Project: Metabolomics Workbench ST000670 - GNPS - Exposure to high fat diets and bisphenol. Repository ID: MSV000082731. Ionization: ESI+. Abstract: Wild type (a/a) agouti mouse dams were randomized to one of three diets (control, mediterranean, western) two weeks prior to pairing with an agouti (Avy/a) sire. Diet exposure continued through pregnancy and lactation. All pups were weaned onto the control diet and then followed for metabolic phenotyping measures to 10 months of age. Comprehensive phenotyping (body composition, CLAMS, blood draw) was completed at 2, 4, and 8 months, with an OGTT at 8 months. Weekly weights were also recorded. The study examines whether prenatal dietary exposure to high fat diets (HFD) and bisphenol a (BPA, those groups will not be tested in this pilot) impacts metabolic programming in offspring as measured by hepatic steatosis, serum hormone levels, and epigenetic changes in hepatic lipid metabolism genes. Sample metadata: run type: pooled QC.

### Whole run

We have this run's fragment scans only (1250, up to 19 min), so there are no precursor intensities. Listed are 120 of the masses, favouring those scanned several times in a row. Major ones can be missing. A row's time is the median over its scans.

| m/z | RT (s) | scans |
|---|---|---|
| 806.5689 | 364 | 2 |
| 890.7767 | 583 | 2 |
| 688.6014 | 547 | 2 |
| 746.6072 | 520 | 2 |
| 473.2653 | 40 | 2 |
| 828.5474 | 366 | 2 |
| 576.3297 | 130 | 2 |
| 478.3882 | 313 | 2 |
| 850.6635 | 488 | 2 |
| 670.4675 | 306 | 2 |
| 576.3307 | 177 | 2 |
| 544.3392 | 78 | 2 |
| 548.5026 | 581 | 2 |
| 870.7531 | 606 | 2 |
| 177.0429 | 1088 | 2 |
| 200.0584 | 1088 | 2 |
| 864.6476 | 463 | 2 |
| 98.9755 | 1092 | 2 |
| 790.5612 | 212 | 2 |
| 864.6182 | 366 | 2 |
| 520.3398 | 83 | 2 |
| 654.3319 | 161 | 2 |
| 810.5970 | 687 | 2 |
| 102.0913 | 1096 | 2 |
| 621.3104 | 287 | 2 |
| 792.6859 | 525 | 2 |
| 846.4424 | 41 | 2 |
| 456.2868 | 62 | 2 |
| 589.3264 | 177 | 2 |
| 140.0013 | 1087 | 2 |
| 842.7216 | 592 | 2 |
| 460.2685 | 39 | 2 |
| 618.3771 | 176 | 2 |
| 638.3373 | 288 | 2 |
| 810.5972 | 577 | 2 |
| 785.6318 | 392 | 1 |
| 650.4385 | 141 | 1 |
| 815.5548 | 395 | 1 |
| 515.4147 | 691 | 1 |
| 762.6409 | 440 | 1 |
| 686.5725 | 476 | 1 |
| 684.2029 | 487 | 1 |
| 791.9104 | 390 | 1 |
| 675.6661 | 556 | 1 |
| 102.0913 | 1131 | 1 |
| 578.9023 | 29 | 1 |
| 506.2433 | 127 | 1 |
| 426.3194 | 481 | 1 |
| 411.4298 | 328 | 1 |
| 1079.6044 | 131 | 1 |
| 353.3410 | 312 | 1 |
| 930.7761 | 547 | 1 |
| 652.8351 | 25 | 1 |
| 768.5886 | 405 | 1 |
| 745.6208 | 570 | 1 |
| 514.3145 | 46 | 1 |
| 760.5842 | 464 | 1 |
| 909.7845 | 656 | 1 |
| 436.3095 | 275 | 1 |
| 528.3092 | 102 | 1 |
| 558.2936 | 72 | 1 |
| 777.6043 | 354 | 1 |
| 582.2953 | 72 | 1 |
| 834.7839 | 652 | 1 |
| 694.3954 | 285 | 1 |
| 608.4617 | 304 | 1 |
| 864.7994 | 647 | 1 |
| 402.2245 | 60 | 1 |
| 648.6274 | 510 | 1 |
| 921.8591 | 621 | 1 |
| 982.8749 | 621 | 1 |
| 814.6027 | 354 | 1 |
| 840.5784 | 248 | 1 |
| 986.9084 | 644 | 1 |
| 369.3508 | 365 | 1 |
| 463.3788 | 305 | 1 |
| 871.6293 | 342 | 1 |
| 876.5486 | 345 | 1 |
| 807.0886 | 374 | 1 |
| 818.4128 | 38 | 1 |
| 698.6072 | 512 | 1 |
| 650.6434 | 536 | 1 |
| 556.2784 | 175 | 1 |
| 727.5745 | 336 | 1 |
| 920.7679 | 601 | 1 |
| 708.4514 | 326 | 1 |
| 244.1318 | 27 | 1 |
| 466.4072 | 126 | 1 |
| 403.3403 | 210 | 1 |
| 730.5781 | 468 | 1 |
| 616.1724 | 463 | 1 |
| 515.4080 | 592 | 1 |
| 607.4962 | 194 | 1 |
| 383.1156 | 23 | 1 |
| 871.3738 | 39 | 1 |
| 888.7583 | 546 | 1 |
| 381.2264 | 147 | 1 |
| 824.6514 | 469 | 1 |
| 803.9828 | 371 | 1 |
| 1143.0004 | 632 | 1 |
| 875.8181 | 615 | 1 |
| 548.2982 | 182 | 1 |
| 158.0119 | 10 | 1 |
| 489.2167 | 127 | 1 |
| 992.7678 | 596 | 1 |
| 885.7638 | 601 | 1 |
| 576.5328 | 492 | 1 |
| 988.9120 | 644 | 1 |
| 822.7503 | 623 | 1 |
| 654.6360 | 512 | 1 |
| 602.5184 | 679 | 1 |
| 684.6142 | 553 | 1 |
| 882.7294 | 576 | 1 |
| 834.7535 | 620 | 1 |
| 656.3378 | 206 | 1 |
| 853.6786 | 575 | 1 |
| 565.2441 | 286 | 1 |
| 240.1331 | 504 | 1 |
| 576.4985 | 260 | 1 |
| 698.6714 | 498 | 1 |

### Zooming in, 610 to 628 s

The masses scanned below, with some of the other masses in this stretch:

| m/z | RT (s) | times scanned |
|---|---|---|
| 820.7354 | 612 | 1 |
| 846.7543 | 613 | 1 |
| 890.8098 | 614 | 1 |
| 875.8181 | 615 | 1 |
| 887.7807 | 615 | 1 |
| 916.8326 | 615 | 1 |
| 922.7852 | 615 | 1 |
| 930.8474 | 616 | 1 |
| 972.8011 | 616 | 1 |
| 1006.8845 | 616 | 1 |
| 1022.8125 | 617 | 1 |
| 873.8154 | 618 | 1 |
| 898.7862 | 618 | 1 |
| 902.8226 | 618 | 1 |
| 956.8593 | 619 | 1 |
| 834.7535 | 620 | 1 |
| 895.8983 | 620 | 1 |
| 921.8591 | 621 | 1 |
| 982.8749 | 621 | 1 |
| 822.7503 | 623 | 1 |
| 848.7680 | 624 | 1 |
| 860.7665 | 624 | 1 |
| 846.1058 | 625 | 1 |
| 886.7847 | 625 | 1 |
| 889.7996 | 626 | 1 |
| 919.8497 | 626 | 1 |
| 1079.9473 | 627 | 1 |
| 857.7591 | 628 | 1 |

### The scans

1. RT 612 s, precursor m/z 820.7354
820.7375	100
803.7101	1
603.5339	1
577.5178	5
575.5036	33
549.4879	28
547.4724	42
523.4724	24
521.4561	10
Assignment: Lipid: TG 48:2 (C51H94O6, [M+NH4]+). Sum composition; the individual chains are not resolved.
Peak formulas, by exact mass:
m/z 521.4561 C33H61O4+
m/z 523.4724 C33H63O4+
m/z 547.4724 C35H63O4+
m/z 549.4879 C35H65O4+
m/z 575.5036 C37H67O4+
m/z 577.5178 C37H69O4+
m/z 820.7375 C51H98NO6+ precursor

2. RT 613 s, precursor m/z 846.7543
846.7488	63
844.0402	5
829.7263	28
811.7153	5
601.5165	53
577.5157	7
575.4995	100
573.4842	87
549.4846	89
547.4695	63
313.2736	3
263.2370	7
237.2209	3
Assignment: Lipid: TG 50:3 (C53H96O6, [M+NH4]+).
Peak formulas, by exact mass:
m/z 263.2370 C18H31O+
m/z 547.4695 C35H63O4+
m/z 549.4846 C35H65O4+
m/z 577.5157 C37H69O4+
m/z 601.5165 C39H69O4+
m/z 811.7153 C53H95O5+ (loss of H2O + NH3)
m/z 829.7263 C53H97O6+ (loss of NH3)
m/z 846.7488 C53H100NO6+ precursor

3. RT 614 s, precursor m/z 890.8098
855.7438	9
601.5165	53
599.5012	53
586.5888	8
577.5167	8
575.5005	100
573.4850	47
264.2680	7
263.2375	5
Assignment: Tentative composition C56H108NO6+.

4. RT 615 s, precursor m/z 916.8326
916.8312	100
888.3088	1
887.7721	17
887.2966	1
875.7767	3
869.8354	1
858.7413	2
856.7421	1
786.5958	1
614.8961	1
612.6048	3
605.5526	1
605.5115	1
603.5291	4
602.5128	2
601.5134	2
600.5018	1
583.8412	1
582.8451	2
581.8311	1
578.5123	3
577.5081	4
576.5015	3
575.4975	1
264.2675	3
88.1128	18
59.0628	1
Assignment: Composition C58H110NO6+; not identified further. Likely class: Glycerolipids.
Peak formulas, by exact mass:
m/z 264.2675 C18H34N+
m/z 577.5081 C36H67NO4+•
m/z 578.5123 C36H68NO4+
m/z 602.5128 C38H68NO4+
m/z 605.5526 C39H73O4+
m/z 916.8312 C58H110NO6+ precursor

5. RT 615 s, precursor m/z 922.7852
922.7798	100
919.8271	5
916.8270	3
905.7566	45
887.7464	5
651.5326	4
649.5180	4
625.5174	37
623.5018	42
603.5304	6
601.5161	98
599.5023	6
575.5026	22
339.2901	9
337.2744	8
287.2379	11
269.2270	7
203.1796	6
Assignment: Level 3: TG 56:7 | C59H100O6 | [M+NH4]+. Only the total of carbons and double bonds is known.
Peak formulas, by exact mass:
m/z 203.1796 C15H23+
m/z 269.2270 C20H29+
m/z 287.2379 C20H31O+
m/z 337.2744 C21H37O3+
m/z 339.2901 C21H39O3+
m/z 575.5026 C37H67O4+
m/z 599.5023 C39H67O4+
m/z 601.5161 C39H69O4+
m/z 623.5018 C41H67O4+
m/z 625.5174 C41H69O4+
m/z 649.5180 C43H69O4+
m/z 887.7464 C59H99O5+ (loss of H2O + NH3)
m/z 905.7566 C59H101O6+ (loss of NH3)
m/z 922.7798 C59H104NO6+ precursor

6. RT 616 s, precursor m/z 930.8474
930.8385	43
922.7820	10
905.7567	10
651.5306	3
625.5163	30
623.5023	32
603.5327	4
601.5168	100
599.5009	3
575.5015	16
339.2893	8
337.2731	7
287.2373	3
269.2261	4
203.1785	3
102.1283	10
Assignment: Tentative composition C59H112NO6+.
Peak formulas, by exact mass:
m/z 337.2731 C21H37O3+
m/z 339.2893 C21H39O3+
m/z 575.5015 C37H67O4+
m/z 601.5168 C39H69O4+
m/z 603.5327 C39H71O4+
m/z 930.8385 C59H112NO6+ precursor

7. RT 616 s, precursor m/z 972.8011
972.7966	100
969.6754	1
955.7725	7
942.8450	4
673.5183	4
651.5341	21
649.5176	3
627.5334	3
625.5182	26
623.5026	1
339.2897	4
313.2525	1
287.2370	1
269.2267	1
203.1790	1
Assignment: triacylglycerol; TG 60:10; C63H102O6; [M+NH4]+. Only the total of carbons and double bonds is known.
Peak formulas, by exact mass:
m/z 313.2525 C22H33O+
m/z 339.2897 C21H39O3+
m/z 623.5026 C41H67O4+
m/z 625.5182 C41H69O4+
m/z 627.5334 C41H71O4+
m/z 649.5176 C43H69O4+
m/z 651.5341 C43H71O4+
m/z 673.5183 C45H69O4+
m/z 955.7725 C63H103O6+ (loss of NH3)
m/z 972.7966 C63H106NO6+ precursor

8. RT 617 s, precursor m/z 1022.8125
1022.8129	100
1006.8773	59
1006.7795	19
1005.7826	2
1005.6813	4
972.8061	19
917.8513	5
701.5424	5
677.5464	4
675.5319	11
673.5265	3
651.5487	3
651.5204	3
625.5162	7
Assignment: Tentative composition C67H108NO6+. This scan alone may not settle the call.

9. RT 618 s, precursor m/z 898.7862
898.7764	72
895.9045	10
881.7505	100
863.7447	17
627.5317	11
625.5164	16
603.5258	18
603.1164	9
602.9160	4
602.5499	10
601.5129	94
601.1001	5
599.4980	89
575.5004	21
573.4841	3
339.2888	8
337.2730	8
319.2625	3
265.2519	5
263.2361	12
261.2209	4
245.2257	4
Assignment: Level 3: TG 54:5 | C57H100O6 | [M+NH4]+.
Peak formulas, by exact mass:
m/z 245.2257 C18H29+
m/z 261.2209 C18H29O+
m/z 263.2361 C18H31O+
m/z 265.2519 C18H33O+
m/z 337.2730 C21H37O3+
m/z 339.2888 C21H39O3+
m/z 575.5004 C37H67O4+
m/z 602.5499 C39H72NO3+
m/z 625.5164 C41H69O4+
m/z 627.5317 C41H71O4+
m/z 863.7447 C57H99O5+ (loss of H2O + NH3)
m/z 898.7764 C57H104NO6+ precursor

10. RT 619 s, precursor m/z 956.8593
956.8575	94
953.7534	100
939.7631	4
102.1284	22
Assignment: Tentative composition C61H114NO6+. This scan alone may not settle the call.

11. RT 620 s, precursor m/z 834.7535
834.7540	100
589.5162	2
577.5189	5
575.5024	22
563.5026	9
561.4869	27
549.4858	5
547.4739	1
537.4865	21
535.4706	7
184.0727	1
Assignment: [M+NH4]+ of TG 49:2, C52H96O6 (rule-based lipid annotation).
Peak formulas, by exact mass:
m/z 535.4706 C34H63O4+
m/z 537.4865 C34H65O4+
m/z 547.4739 C35H63O4+
m/z 549.4858 C35H65O4+
m/z 561.4869 C36H65O4+
m/z 563.5026 C36H67O4+
m/z 575.5024 C37H67O4+
m/z 577.5189 C37H69O4+
m/z 589.5162 C38H69O4+
m/z 834.7540 C52H100NO6+ precursor

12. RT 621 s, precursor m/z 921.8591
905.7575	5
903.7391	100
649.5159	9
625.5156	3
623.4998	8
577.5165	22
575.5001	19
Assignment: Tentative composition C62H113O4+. This scan alone may not settle the call. Some main peaks are unassigned, so the spectrum may be mixed.

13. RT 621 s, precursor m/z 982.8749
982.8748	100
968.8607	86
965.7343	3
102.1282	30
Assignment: Composition C63H116NO6+; not identified further. Likely class: Glycerolipids. This scan alone may not settle the call.
Peak formulas, by exact mass:
m/z 968.8607 C62H114NO6+ (loss of CH2)
m/z 982.8748 C63H116NO6+ precursor

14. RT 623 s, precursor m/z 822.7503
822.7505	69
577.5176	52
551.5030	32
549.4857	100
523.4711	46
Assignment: Level 3: TG 48:1 | C51H96O6 | [M+NH4]+.
Peak formulas, by exact mass:
m/z 523.4711 C33H63O4+
m/z 549.4857 C35H65O4+
m/z 551.5030 C35H67O4+
m/z 577.5176 C37H69O4+
m/z 822.7505 C51H100NO6+ precursor

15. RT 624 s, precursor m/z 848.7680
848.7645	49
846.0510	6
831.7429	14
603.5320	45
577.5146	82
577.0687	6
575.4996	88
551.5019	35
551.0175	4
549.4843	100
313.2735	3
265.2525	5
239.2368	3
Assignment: Lipid: TG 50:2 (C53H98O6, [M+NH4]+). Only the total of carbons and double bonds is known.
Peak formulas, by exact mass:
m/z 265.2525 C18H33O+
m/z 551.5019 C35H67O4+
m/z 603.5320 C39H71O4+
m/z 831.7429 C53H99O6+ (loss of NH3)
m/z 848.7645 C53H102NO6+ precursor

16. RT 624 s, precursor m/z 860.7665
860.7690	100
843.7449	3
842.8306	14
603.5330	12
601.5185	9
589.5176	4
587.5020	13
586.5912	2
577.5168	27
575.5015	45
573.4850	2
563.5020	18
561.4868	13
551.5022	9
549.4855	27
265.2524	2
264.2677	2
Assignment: triacylglycerol; TG 51:3; C54H98O6; [M+NH4]+. Only the total of carbons and double bonds is known.
Peak formulas, by exact mass:
m/z 264.2677 C18H34N+
m/z 549.4855 C35H65O4+
m/z 551.5022 C35H67O4+
m/z 561.4868 C36H65O4+
m/z 563.5020 C36H67O4+
m/z 573.4850 C37H65O4+
m/z 575.5015 C37H67O4+
m/z 577.5168 C37H69O4+
m/z 586.5912 C40H76NO+
m/z 587.5020 C38H67O4+
m/z 589.5176 C38H69O4+
m/z 601.5185 C39H69O4+
m/z 603.5330 C39H71O4+
m/z 843.7449 C54H99O6+ (loss of NH3)
m/z 860.7690 C54H102NO6+ precursor

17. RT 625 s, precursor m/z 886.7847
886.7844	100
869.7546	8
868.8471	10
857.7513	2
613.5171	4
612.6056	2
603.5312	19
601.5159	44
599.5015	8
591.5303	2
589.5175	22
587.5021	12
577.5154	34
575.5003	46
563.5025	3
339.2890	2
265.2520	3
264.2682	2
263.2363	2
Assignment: Lipid: TG 53:4 (C56H100O6, [M+NH4]+). Only the total of carbons and double bonds is known.
Peak formulas, by exact mass:
m/z 263.2363 C18H31O+
m/z 265.2520 C18H33O+
m/z 339.2890 C21H39O3+
m/z 563.5025 C36H67O4+
m/z 575.5003 C37H67O4+
m/z 587.5021 C38H67O4+
m/z 589.5175 C38H69O4+
m/z 599.5015 C39H67O4+
m/z 601.5159 C39H69O4+
m/z 603.5312 C39H71O4+
m/z 613.5171 C40H69O4+
m/z 869.7546 C56H101O6+ (loss of NH3)
m/z 886.7844 C56H104NO6+ precursor

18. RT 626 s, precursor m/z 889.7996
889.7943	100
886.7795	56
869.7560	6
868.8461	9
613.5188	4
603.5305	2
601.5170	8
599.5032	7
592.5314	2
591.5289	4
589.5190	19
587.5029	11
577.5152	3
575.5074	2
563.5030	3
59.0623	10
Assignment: Tentative composition C55H105N2O6+. This ion alone may not settle the call.

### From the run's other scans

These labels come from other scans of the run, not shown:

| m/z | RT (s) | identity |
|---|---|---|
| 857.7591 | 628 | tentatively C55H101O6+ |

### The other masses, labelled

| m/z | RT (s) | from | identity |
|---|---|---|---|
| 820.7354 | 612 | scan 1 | TG 48:2, C51H94O6 [M+NH4]+ |
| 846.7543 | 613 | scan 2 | TG 50:3, C53H96O6 [M+NH4]+ |
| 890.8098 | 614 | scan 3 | tentatively C56H108NO6+ |
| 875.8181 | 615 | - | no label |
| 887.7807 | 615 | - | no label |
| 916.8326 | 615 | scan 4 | C58H110NO6+ |
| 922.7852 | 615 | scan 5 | TG 56:7, C59H100O6 [M+NH4]+ |
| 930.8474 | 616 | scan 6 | tentatively C59H112NO6+ |
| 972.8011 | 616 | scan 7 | TG 60:10, C63H102O6 [M+NH4]+ |
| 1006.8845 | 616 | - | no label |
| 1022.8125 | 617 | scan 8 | tentatively C67H108NO6+ |
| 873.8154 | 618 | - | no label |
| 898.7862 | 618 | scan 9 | TG 54:5, C57H100O6 [M+NH4]+ |
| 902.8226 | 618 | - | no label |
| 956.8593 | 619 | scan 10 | tentatively C61H114NO6+ |
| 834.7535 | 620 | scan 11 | TG 49:2, C52H96O6 [M+NH4]+ |
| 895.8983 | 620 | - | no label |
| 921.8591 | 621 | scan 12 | tentatively C62H113O4+ (the spectrum may be mixed) |
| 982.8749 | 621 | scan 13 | probably C63H116NO6+ |
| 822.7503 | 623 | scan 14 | TG 48:1, C51H96O6 [M+NH4]+ |
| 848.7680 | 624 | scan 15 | TG 50:2, C53H98O6 [M+NH4]+ |
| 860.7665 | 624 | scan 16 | TG 51:3, C54H98O6 [M+NH4]+ |
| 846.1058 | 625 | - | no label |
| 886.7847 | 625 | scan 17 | TG 53:4, C56H100O6 [M+NH4]+ |
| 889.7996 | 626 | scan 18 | tentatively C55H105N2O6+ |
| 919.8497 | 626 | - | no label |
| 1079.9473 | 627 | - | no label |